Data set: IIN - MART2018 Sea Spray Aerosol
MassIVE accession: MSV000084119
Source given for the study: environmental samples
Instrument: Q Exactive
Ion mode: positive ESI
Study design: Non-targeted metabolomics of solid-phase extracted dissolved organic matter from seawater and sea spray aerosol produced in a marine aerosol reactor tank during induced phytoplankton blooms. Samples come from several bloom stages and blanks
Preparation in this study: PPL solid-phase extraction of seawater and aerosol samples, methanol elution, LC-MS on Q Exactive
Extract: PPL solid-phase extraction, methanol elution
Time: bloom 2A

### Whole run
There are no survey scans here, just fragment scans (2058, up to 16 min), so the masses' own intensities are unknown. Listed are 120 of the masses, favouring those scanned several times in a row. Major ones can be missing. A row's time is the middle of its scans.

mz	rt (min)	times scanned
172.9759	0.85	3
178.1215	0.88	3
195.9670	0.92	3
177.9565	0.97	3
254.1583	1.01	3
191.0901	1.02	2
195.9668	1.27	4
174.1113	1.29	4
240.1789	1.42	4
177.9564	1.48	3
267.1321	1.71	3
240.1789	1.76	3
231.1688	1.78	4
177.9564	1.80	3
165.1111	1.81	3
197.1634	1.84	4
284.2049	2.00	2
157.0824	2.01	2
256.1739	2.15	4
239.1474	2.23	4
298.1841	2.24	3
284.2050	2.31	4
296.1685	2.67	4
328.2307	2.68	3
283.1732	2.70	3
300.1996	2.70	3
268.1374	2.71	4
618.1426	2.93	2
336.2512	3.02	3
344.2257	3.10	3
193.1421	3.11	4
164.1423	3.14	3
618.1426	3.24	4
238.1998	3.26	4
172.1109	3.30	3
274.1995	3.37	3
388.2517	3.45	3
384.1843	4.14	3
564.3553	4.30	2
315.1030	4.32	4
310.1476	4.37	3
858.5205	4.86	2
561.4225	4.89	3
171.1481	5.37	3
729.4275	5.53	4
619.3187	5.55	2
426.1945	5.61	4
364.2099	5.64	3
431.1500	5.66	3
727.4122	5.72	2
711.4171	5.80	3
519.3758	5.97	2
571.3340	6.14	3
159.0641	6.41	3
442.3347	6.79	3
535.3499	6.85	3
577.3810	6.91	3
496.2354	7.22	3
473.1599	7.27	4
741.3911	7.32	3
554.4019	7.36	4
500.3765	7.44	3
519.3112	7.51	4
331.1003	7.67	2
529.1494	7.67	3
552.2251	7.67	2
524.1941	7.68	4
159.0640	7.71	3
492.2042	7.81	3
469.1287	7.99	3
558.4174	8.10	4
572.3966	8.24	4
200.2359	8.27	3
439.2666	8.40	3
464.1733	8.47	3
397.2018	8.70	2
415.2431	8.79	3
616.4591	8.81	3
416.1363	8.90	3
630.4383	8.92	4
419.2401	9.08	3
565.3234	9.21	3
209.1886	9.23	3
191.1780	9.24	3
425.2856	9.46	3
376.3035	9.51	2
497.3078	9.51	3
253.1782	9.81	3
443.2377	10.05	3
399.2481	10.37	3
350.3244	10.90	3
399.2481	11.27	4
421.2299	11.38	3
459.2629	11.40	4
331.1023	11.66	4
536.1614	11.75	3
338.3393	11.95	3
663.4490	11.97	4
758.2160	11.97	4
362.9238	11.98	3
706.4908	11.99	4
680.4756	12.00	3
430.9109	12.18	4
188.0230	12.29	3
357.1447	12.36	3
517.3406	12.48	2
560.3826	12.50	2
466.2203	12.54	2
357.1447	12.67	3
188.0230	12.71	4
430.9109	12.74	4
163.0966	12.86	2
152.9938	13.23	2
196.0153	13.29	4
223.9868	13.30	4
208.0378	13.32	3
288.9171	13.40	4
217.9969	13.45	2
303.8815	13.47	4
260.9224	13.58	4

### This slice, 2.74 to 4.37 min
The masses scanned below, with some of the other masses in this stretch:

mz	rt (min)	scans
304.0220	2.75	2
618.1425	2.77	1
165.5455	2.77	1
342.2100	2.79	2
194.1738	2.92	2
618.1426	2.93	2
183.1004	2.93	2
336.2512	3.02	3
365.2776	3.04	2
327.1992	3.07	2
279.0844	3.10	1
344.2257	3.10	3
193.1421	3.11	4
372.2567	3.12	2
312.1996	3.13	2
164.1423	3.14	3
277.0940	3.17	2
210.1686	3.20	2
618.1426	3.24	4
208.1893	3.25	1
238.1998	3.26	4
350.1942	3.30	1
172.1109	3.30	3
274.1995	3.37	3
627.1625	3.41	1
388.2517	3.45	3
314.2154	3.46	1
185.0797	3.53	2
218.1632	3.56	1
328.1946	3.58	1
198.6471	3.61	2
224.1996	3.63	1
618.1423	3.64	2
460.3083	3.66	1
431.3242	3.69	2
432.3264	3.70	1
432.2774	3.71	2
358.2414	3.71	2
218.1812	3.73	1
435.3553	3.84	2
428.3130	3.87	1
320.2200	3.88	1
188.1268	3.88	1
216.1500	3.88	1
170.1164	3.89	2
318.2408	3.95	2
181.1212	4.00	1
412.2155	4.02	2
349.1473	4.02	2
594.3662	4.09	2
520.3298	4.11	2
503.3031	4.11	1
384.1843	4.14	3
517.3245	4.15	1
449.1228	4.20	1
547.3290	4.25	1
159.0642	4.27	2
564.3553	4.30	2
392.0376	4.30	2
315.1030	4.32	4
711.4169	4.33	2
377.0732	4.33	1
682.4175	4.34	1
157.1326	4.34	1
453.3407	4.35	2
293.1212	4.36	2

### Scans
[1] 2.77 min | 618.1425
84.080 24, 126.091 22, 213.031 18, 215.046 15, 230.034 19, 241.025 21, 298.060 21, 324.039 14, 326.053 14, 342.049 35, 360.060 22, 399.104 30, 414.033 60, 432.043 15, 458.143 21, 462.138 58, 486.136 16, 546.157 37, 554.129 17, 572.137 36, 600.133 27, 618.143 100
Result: Losses from the precursor: H2O to 600.133, CH2O2 to 572.137. Low-mass fragments fit 126.091 C7H12NO+, 84.080 C5H10N+.

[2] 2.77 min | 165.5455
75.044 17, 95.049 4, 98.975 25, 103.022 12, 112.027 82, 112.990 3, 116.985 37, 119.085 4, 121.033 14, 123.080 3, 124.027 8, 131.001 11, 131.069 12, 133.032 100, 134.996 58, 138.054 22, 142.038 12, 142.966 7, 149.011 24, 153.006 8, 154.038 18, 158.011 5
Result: Unknown.

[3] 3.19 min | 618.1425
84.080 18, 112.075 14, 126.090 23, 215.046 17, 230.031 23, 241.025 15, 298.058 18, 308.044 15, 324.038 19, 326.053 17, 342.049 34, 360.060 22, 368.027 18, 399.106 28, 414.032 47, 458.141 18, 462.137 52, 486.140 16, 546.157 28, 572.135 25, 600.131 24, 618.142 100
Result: Losses from the precursor: H2O to 600.131. Low-mass fragments fit 126.090 C7H12NO+, 112.075 C6H10NO+, 84.080 C5H10N+.

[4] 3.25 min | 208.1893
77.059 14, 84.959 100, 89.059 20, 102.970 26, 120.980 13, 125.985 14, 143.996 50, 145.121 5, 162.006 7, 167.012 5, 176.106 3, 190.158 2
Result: Ion formula probably C10H26NO3+. This spectrum alone may not be enough to confirm it. Much of the strong signal is not assigned to this ion.

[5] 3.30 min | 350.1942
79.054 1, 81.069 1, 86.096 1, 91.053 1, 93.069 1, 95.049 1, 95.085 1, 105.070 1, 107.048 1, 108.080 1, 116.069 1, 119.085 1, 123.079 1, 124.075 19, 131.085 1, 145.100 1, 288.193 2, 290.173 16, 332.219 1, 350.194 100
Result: Ion formula probably C19H28NO5+. Confidence 0.86.
Peak formulas, by exact mass:
- 79.054 C6H7+
- 81.069 C6H9+
- 86.096 C5H12N+
- 91.053 C7H7+
- 93.069 C7H9+
- 107.048 C7H7O+
- 108.080 C7H10N+
- 124.075 C7H10NO+
- 131.085 C10H11+
- 145.100 C11H13+
- 290.173 C17H24NO3+ (loss of C2H4O2)
- 350.194 C19H28NO5+ precursor

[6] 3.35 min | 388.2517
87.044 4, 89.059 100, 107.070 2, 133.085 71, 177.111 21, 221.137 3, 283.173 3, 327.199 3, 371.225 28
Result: Octaethylene glycol, OCCOCCOCCOCCOCCOCCOCCOCCO; C16H34O9, [M+NH4]+. No standard was run. Confidence 0.91. Likely class: Organooxygen compounds.
Possible structures for C16H34O9 [M+NH4]+ (probability):
- Octaethylene glycol, OCCOCCOCCOCCOCCOCCOCCOCCO (0.91)
- something else (0.09)
Peak formulas, by exact mass:
- 87.044 C4H7O2+
- 89.059 C4H9O2+ (*CCOCCO)
- 133.085 C6H13O3+ (*CCOCCOCCO)
- 177.111 C8H17O4+ (*CCOCCOCCOCCO)
- 371.225 C16H35O9+ (loss of NH3)

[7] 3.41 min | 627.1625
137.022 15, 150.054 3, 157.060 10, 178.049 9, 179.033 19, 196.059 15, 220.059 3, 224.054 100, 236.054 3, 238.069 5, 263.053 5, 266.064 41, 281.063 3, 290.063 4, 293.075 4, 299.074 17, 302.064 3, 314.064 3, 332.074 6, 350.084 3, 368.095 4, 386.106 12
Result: Likely formula C26H30N2O16 ([M+H]+, ion C26H31N2O16+). Confidence 0.99. Likely class: Peptidomimetics.
Possible structures for C26H30N2O16 [M+H]+ (probability):
- O=C(NC(COC(=O)C(CO)NC(=O)c1cccc(O)c1O)C(=O)O)c1cc(C2OC(CO)C(O)C(O)C2O)cc(O)c1O (0.20)
- O=C(NC(COC(=O)C(CO)NC(=O)c1cc(C2OC(CO)C(O)C(O)C2O)cc(O)c1O)C(=O)O)c1cccc(O)c1O (0.12)
- something else (0.68)
Peak formulas, by exact mass:
- 137.022 C7H5O3+
- 157.060 C6H9N2O3+
- 178.049 C9H8NO3+
- 179.033 C9H7O4+
- 196.059 C9H10NO4+
- 224.054 C10H10NO5+
- 238.069 C11H12NO5+
- 263.053 C13H11O6+
- 266.064 C12H12NO6+
- 290.063 C14H12NO6+
- 299.074 C13H15O8+
- 332.074 C16H14NO7+
- 368.095 C16H18NO9+
- 386.106 C16H20NO10+

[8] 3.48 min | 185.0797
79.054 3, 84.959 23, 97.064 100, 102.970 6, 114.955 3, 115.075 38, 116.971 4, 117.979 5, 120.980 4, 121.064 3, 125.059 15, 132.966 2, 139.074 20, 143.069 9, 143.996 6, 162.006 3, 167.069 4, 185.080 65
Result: Composition C9H13O4+; not identified further. Confidence 0.99.
Peak formulas, by exact mass:
- 97.064 C6H9O+ (loss of C3H4O3)
- 115.075 C6H11O2+ (loss of C3H2O2)
- 125.059 C7H9O2+ (loss of C2H4O2)
- 139.074 C8H11O2+ (loss of CH2O2)
- 143.069 C7H11O3+ (loss of C2H2O)
- 185.080 C9H13O4+ precursor

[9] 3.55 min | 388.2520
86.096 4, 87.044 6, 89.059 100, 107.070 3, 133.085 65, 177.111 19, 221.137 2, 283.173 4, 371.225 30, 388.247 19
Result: Octaethylene glycol, OCCOCCOCCOCCOCCOCCOCCOCCO; C16H34O9, [M+NH4]+. No standard was run. Confidence 0.91. Likely class: Organooxygen compounds.
Possible structures for C16H34O9 [M+NH4]+ (probability):
- Octaethylene glycol, OCCOCCOCCOCCOCCOCCOCCOCCO (0.91)
- something else (0.09)
Peak formulas, by exact mass:
- 87.044 C4H7O2+
- 89.059 C4H9O2+ (*CCOCCO)
- 133.085 C6H13O3+ (*CCOCCOCCO)
- 177.111 C8H17O4+ (*CCOCCOCCOCCO)
- 283.173 C12H27O7+ (*OCCOCCOCCOCCOCCOCCO)
- 371.225 C16H35O9+ (loss of NH3)
- 388.247 C16H38NO9+ precursor

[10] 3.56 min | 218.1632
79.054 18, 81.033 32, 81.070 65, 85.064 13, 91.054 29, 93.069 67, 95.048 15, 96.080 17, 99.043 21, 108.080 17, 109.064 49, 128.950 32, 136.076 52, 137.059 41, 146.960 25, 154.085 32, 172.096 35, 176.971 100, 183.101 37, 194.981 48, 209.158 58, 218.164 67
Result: Low-mass fragments fit 108.080 C7H10N+, 96.080 C6H10N+, 93.069 C7H9+, 91.054 C7H7+, 81.070 C6H9+, 79.054 C6H7+.

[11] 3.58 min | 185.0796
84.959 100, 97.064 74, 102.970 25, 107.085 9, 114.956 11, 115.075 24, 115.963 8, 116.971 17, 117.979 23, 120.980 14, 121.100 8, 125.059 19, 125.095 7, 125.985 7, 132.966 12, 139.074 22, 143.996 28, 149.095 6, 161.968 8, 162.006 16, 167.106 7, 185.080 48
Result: Composition C9H13O4+; not identified further. Much of the strong signal is not assigned to this ion.

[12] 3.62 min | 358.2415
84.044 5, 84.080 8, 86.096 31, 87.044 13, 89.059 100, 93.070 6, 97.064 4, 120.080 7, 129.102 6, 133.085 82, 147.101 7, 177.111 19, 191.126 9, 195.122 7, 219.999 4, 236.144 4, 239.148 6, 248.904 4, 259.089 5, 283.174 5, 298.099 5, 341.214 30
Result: Composition C15H36NO8+; not identified further. Confidence 0.97. Likely class: Organooxygen compounds.
Peak formulas, by exact mass:
- 87.044 C4H7O2+
- 89.059 C4H9O2+
- 93.070 C7H9+
- 97.064 C6H9O+
- 133.085 C6H13O3+
- 147.101 C7H15O3+
- 177.111 C8H17O4+
- 191.126 C9H19O4+
- 195.122 C8H19O5+
- 239.148 C10H23O6+
- 283.174 C12H27O7+ (loss of C3H9NO)
- 341.214 C15H33O8+ (loss of NH3)

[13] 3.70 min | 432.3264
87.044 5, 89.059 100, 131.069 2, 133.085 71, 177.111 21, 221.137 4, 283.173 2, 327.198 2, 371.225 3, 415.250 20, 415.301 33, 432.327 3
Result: Low-mass fragments fit 133.085 C6H13O3+, 89.059 C4H9O2+, 87.044 C4H7O2+.

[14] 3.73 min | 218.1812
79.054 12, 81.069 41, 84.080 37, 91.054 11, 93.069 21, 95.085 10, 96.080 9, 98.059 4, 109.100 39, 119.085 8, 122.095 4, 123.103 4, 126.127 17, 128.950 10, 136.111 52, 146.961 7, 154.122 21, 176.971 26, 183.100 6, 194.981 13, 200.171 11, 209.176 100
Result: Losses from the precursor: H2O to 200.171.

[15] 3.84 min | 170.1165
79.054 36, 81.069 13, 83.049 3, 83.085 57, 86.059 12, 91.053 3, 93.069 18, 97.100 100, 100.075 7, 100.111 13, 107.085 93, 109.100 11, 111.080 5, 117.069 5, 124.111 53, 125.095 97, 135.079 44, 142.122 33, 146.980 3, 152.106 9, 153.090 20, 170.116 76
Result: Composition C9H16NO2+; not identified further. Confidence 1.00.
Peak formulas, by exact mass:
- 79.054 C6H7+ (loss of C3H9NO2)
- 81.069 C6H9+ (loss of C3H7NO2)
- 83.085 C6H11+ (loss of C3H5NO2)
- 86.059 C4H8NO+ (loss of C5H8O)
- 93.069 C7H9+ (loss of C2H7NO2)
- 97.100 C7H13+ (loss of C2H3NO2)
- 100.075 C5H10NO+ (loss of C4H6O)
- 100.111 C6H14N+ (loss of C3H2O2)
- 107.085 C8H11+ (loss of CH5NO2)
- 109.100 C8H13+ (loss of CH3NO2)
- 111.080 C7H11O+ (loss of C2H5NO)
- 117.069 C9H9+ (loss of 2 H2O + NH3)
- 124.111 C8H14N+ (loss of CH2O2)
- 125.095 C8H13O+ (loss of CH3NO)
- 135.079 C9H11O+ (loss of H2O + NH3)
- 142.122 C8H16NO+ (loss of CO)
- 152.106 C9H14NO+ (loss of H2O)
- 153.090 C9H13O2+ (loss of NH3)
- 170.116 C9H16NO2+ precursor

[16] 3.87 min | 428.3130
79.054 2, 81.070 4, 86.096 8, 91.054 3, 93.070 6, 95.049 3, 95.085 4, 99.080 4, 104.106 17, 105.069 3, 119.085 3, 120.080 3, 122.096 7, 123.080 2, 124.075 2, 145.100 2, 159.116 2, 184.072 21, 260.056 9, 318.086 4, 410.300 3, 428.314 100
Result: Low-mass fragments fit 159.116 C12H15+, 145.100 C11H13+, 124.075 C7H10NO+, 123.080 C8H11O+, 122.096 C8H12N+, 120.080 C8H10N+, 119.085 C9H11+, 105.069 C8H9+, 104.106 C5H14NO+, 99.080 C6H11O+, 95.085 C7H11+, 95.049 C6H7O+, 93.070 C7H9+, 91.054 C7H7+, 86.096 C5H12N+, 81.070 C6H9+, 79.054 C6H7+.

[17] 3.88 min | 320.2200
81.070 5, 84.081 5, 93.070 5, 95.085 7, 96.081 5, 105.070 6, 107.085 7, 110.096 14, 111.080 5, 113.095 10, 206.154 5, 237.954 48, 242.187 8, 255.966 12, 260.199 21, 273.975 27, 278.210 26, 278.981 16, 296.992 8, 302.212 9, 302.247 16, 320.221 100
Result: Ion formula probably C19H30NO3+.

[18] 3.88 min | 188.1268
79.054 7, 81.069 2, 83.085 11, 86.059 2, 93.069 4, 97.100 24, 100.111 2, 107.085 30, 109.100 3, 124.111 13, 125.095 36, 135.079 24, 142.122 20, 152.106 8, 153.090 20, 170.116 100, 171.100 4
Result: Tentatively 9-amino-9-oxononanoic acid, NC(=O)CCCCCCCC(=O)O (C9H17NO3, [M+H]+). Confidence 0.53. Likely class: Fatty Acyls.
Possible structures for C9H17NO3 [M+H]+ (probability):
- 9-amino-9-oxononanoic acid, NC(=O)CCCCCCCC(=O)O (0.53)
- 8-amino-7-oxononanoic acid, CC(N)C(=O)CCCCCC(=O)O (0.07)
- 8-amino-2-methyl-8-oxooctanoic acid, CC(CCCCCC(N)=O)C(=O)O (0.05)
- something else (0.35)
Peak formulas, by exact mass:
- 79.054 C6H7+
- 83.085 C6H11+
- 93.069 C7H9+
- 97.100 C7H13+ (loss of C2H5NO3)
- 107.085 C8H11+
- 124.111 C8H14N+ (loss of CH2O2 + H2O)
- 125.095 C8H13O+ (loss of CH5NO2)
- 135.079 C9H11O+ (loss of 2 H2O + NH3)
- 142.122 C8H16NO+ (loss of CH2O2)
- 152.106 C9H14NO+ (loss of 2 H2O)
- 153.090 C9H13O2+ (loss of H2O + NH3)
- 170.116 C9H16NO2+ (loss of H2O)
- 171.100 C9H15O3+ (loss of NH3)

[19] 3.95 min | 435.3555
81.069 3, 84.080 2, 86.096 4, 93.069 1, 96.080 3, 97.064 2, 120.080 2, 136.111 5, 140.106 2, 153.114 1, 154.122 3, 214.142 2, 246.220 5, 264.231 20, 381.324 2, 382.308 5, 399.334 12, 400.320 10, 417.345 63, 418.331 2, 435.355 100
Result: Likely formula C26H46N2O3 ([M+H]+, ion C26H47N2O3+). Confidence 0.87.
Possible structures for C26H46N2O3 [M+H]+ (probability):
- NCCC1CC(O)CCC1C=CC1CC(O)CC(C=CC2CCC(O)CC2CCN)C1 (0.16)
- OC12CCCCC3CCN4CCCC(CCCCCCC5CCN(CCC1)C2O5)C4O3 (in silico) (0.03)
- something else (0.81)
Peak formulas, by exact mass:
- 81.069 C6H9+
- 86.096 C5H12N+
- 96.080 C6H10N+
- 136.111 C9H14N+
- 154.122 C9H16NO+
- 246.220 C17H28N+
- 264.231 C17H30NO+
- 382.308 C26H40NO+ (loss of 2 H2O + NH3)
- 399.334 C26H43N2O+ (loss of 2 H2O)
- 417.345 C26H45N2O2+ (loss of H2O)
- 435.355 C26H47N2O3+ precursor

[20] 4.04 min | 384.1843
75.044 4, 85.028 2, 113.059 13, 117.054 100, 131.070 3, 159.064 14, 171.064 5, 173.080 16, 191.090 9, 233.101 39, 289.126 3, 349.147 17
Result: Likely formula C15H26O10 ([M+NH4]+, ion C15H30NO10+). Confidence 1.00. Likely class: Glycerolipids.
Possible structures for C15H26O10 [M+NH4]+ (probability):
- CC(=O)OCC(O)COCC(COCC(O)COC(C)=O)OC(C)=O (0.13)
- something else (0.87)
Peak formulas, by exact mass:
- 113.059 C6H9O2+
- 117.054 C5H9O3+
- 159.064 C7H11O4+
- 171.064 C8H11O4+
- 173.080 C8H13O4+
- 191.090 C8H15O5+
- 233.101 C10H17O6+
- 349.147 C15H25O9+ (loss of H2O + NH3)

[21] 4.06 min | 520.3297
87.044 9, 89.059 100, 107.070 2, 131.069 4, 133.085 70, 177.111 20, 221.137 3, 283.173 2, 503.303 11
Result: [M+NH4]+ of undecaethylene glycol (C22H46O12); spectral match. C(CO)OCCOCCOCCOCCOCCOCCOCCOCCOCCOCCO. Belongs to Organic oxygen compounds > Organooxygen compounds.
Peak formulas, by exact mass:
- 87.044 C4H7O2+
- 89.059 C4H9O2+ (*CCOCCO)
- 131.069 C6H11O3+
- 133.085 C6H13O3+ (*CCOCCOCCO)
- 177.111 C8H17O4+ (*CCOCCOCCOCCO)
- 221.137 C10H21O5+ (*CCOCCOCCOCCOCCO)
- 503.303 C22H47O12+ (loss of NH3)

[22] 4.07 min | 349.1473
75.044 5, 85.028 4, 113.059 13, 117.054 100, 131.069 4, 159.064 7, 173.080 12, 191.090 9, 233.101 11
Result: Ion formula probably C15H25O9+. Confidence 0.85.
Peak formulas, by exact mass:
- 75.044 C3H7O2+
- 113.059 C6H9O2+
- 117.054 C5H9O3+
- 131.069 C6H11O3+
- 159.064 C7H11O4+
- 173.080 C8H13O4+
- 191.090 C8H15O5+
- 233.101 C10H17O6+

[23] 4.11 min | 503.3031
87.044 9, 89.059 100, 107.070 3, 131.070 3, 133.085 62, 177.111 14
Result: Elutes with scan 21, and the two masses fit one molecule, C22H46O12, as [M+NH4]+ there and [M+H]+ here. Putatively undecaethylene glycol (C22H46O12, [M+H]+): OCCOCCOCCOCCOCCOCCOCCOCCOCCOCCOCCO. Class: Organic oxygen compounds / Organooxygen compounds.
Peak formulas, by exact mass:
- 87.044 C4H7O2+
- 89.059 C4H9O2+ (*CCOCCO)
- 107.070 C4H11O3+ (*OCCOCCO)
- 131.070 C6H11O3+
- 133.085 C6H13O3+ (*CCOCCOCCO)
- 177.111 C8H17O4+ (*CCOCCOCCOCCO)

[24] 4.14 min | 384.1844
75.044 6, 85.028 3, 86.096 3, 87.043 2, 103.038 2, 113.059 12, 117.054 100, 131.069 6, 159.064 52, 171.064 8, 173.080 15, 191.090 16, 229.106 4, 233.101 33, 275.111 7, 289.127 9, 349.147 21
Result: Likely formula C15H26O10 ([M+NH4]+, ion C15H30NO10+). Confidence 1.00. Likely class: Glycerolipids.
Possible structures for C15H26O10 [M+NH4]+ (probability):
- CC(=O)OCC(O)COCC(COCC(O)COC(C)=O)OC(C)=O (0.13)
- something else (0.87)
Peak formulas, by exact mass:
- 75.044 C3H7O2+
- 113.059 C6H9O2+
- 117.054 C5H9O3+
- 131.069 C6H11O3+
- 159.064 C7H11O4+
- 171.064 C8H11O4+
- 173.080 C8H13O4+
- 191.090 C8H15O5+
- 233.101 C10H17O6+
- 275.111 C12H19O7+
- 289.127 C13H21O7+
- 349.147 C15H25O9+ (loss of H2O + NH3)

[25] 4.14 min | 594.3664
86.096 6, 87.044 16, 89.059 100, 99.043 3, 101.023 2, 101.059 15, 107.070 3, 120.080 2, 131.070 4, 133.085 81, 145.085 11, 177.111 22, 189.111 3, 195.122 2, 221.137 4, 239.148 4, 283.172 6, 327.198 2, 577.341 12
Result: Composition C25H56NO14+; not identified further. Confidence 0.99. Likely class: Glycerolipids.
Peak formulas, by exact mass:
- 87.044 C4H7O2+
- 89.059 C4H9O2+
- 101.059 C5H9O2+
- 131.070 C6H11O3+
- 133.085 C6H13O3+
- 145.085 C7H13O3+
- 177.111 C8H17O4+
- 239.148 C10H23O6+
- 577.341 C25H53O14+ (loss of NH3)

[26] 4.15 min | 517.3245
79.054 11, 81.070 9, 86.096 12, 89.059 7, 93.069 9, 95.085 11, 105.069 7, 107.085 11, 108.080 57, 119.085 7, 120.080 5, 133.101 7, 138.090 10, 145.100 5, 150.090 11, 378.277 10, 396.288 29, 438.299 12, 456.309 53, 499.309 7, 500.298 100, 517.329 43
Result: Likely formula C29H41NO6 ([M+NH4]+, ion C29H45N2O6+). Confidence 0.93.
Peak formulas, by exact mass:
- 79.054 C6H7+
- 81.070 C6H9+
- 86.096 C5H12N+
- 93.069 C7H9+
- 95.085 C7H11+
- 105.069 C8H9+
- 107.085 C8H11+
- 108.080 C7H10N+
- 119.085 C9H11+
- 120.080 C8H10N+
- 133.101 C10H13+
- 138.090 C8H12NO+
- 145.100 C11H13+
- 150.090 C9H12NO+
- 378.277 C26H36NO+
- 396.288 C26H38NO2+
- 456.309 C28H42NO4+ (loss of CH3NO2)
- 500.298 C29H42NO6+ (loss of NH3)
- 517.329 C29H45N2O6+ precursor

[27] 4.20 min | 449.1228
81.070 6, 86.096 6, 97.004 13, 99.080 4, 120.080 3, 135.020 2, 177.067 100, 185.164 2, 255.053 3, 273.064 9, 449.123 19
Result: Tentatively CCC1(COP(C)(=O)OCC2(CC)COP(C)(=O)OC2)COP(C)(=O)OC1 (C15H31O9P3, [M+H]+). Confidence 0.67. Likely class: Organic phosphonic acids and derivatives.
Possible structures for C15H31O9P3 [M+H]+ (probability):
- CCC1(COP(C)(=O)OCC2(CC)COP(C)(=O)OC2)COP(C)(=O)OC1 (0.67)
- something else (0.33)
Peak formulas, by exact mass:
- 81.070 C6H9+
- 97.004 CH6O3P+
- 99.080 C6H11O+
- 177.067 C7H14O3P+
- 273.064 C8H19O6P2+
- 449.123 C15H32O9P3+ precursor

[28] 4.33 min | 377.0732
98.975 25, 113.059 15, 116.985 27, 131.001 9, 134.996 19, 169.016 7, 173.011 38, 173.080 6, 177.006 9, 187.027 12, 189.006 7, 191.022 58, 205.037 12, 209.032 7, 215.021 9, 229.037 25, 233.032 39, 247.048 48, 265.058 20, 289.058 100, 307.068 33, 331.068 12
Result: Reads as metal adduct ion. Confidence 0.60.

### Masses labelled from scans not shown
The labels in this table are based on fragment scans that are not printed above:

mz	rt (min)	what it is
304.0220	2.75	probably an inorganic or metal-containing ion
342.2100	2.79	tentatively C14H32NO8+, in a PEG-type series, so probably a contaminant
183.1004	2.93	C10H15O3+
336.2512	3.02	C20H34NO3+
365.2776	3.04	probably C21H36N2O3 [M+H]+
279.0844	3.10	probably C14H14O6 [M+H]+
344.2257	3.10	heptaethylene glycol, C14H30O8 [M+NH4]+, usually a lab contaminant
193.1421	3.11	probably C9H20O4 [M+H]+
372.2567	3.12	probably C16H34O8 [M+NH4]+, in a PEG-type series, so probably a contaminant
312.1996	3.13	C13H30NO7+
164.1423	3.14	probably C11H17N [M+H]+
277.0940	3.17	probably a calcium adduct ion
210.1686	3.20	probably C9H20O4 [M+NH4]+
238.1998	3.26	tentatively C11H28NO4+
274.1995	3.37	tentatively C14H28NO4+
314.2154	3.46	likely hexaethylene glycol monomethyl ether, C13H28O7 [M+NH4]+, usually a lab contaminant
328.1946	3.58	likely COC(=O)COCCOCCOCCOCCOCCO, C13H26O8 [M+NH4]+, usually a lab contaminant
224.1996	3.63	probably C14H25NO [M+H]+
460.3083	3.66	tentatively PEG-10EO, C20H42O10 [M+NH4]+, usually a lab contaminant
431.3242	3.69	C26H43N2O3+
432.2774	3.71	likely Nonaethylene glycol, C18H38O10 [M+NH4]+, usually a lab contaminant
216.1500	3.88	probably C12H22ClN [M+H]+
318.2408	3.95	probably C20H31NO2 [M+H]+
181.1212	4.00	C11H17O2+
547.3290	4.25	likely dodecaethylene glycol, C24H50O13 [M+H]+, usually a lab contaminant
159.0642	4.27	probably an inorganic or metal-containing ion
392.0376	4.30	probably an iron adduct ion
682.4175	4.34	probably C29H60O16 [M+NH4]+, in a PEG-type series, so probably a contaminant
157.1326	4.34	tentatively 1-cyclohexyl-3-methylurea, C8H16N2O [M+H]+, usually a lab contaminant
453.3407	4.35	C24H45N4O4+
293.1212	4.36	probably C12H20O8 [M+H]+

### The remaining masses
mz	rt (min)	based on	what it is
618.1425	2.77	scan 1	unknown
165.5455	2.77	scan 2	unknown
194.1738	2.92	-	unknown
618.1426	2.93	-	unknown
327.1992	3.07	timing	probably [M+H]+ of the molecule that gives 344.2257 (heptaethylene glycol), usually a lab contaminant
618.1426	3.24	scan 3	unknown
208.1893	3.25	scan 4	tentatively C10H26NO3+ (the spectrum may be mixed)
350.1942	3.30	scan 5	tentatively C19H28NO5+
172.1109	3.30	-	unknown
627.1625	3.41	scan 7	probably C26H30N2O16 [M+H]+
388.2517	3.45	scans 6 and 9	Octaethylene glycol, C16H34O9 [M+NH4]+, usually a lab contaminant
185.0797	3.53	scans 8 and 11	C9H13O4+
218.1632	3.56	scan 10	unknown
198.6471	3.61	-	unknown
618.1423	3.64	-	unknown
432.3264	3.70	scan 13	unknown
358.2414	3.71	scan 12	C15H36NO8+
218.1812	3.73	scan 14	unknown
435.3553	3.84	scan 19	probably C26H46N2O3 [M+H]+
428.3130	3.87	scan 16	unknown
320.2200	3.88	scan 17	tentatively C19H30NO3+
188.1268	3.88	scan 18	tentatively 9-amino-9-oxononanoic acid, C9H17NO3 [M+H]+
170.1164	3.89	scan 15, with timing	probably [M+H-H2O]+ of the molecule that gives 188.1268 (tentatively 9-amino-9-oxononanoic acid)
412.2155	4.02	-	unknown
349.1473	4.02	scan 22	tentatively C15H25O9+
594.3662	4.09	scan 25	C25H56NO14+, in a PEG-type series, so probably a contaminant
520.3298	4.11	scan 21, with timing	probably [M+NH4]+ of the molecule that gives 503.3031 (putatively undecaethylene glycol), usually a lab contaminant
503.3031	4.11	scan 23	putatively undecaethylene glycol, C22H46O12 [M+H]+, usually a lab contaminant
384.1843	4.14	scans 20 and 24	probably C15H26O10 [M+NH4]+
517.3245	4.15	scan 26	probably C29H41NO6 [M+NH4]+
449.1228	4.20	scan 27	tentatively CCC1(COP(C)(=O)OCC2(CC)COP(C)(=O)OC2)COP(C)(=O)OC1, C15H31O9P3 [M+H]+, usually a lab contaminant
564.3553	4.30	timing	probably [M+NH4]+ of the molecule that gives 547.3290 (likely dodecaethylene glycol), usually a lab contaminant
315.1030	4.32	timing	probably [M+Na]+ of the molecule that gives 293.1212 (C12H20O8)
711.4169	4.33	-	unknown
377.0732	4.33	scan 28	probably a metal adduct ion

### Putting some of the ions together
- At 3.10 min, 2 masses probably come from one molecule, heptaethylene glycol (C14H30O8), usually a lab contaminant: 344.2257 [M+NH4]+ and 327.1992 [M+H]+.
- At 3.88 min, 2 masses probably come from one molecule, tentatively 9-amino-9-oxononanoic acid (C9H17NO3): 188.1268 [M+H]+ and 170.1164 [M+H-H2O]+.
- At 4.11 min, 2 masses probably come from one molecule, putatively undecaethylene glycol (C22H46O12), usually a lab contaminant: 503.3031 [M+H]+ and 520.3298 [M+NH4]+.
- At 4.25 min, 2 masses probably come from one molecule, likely dodecaethylene glycol (C24H50O13), usually a lab contaminant: 547.3290 [M+H]+ and 564.3553 [M+NH4]+.
- At 4.36 min, 2 masses probably come from one molecule, C12H20O8: 293.1212 [M+H]+ and 315.1030 [M+Na]+.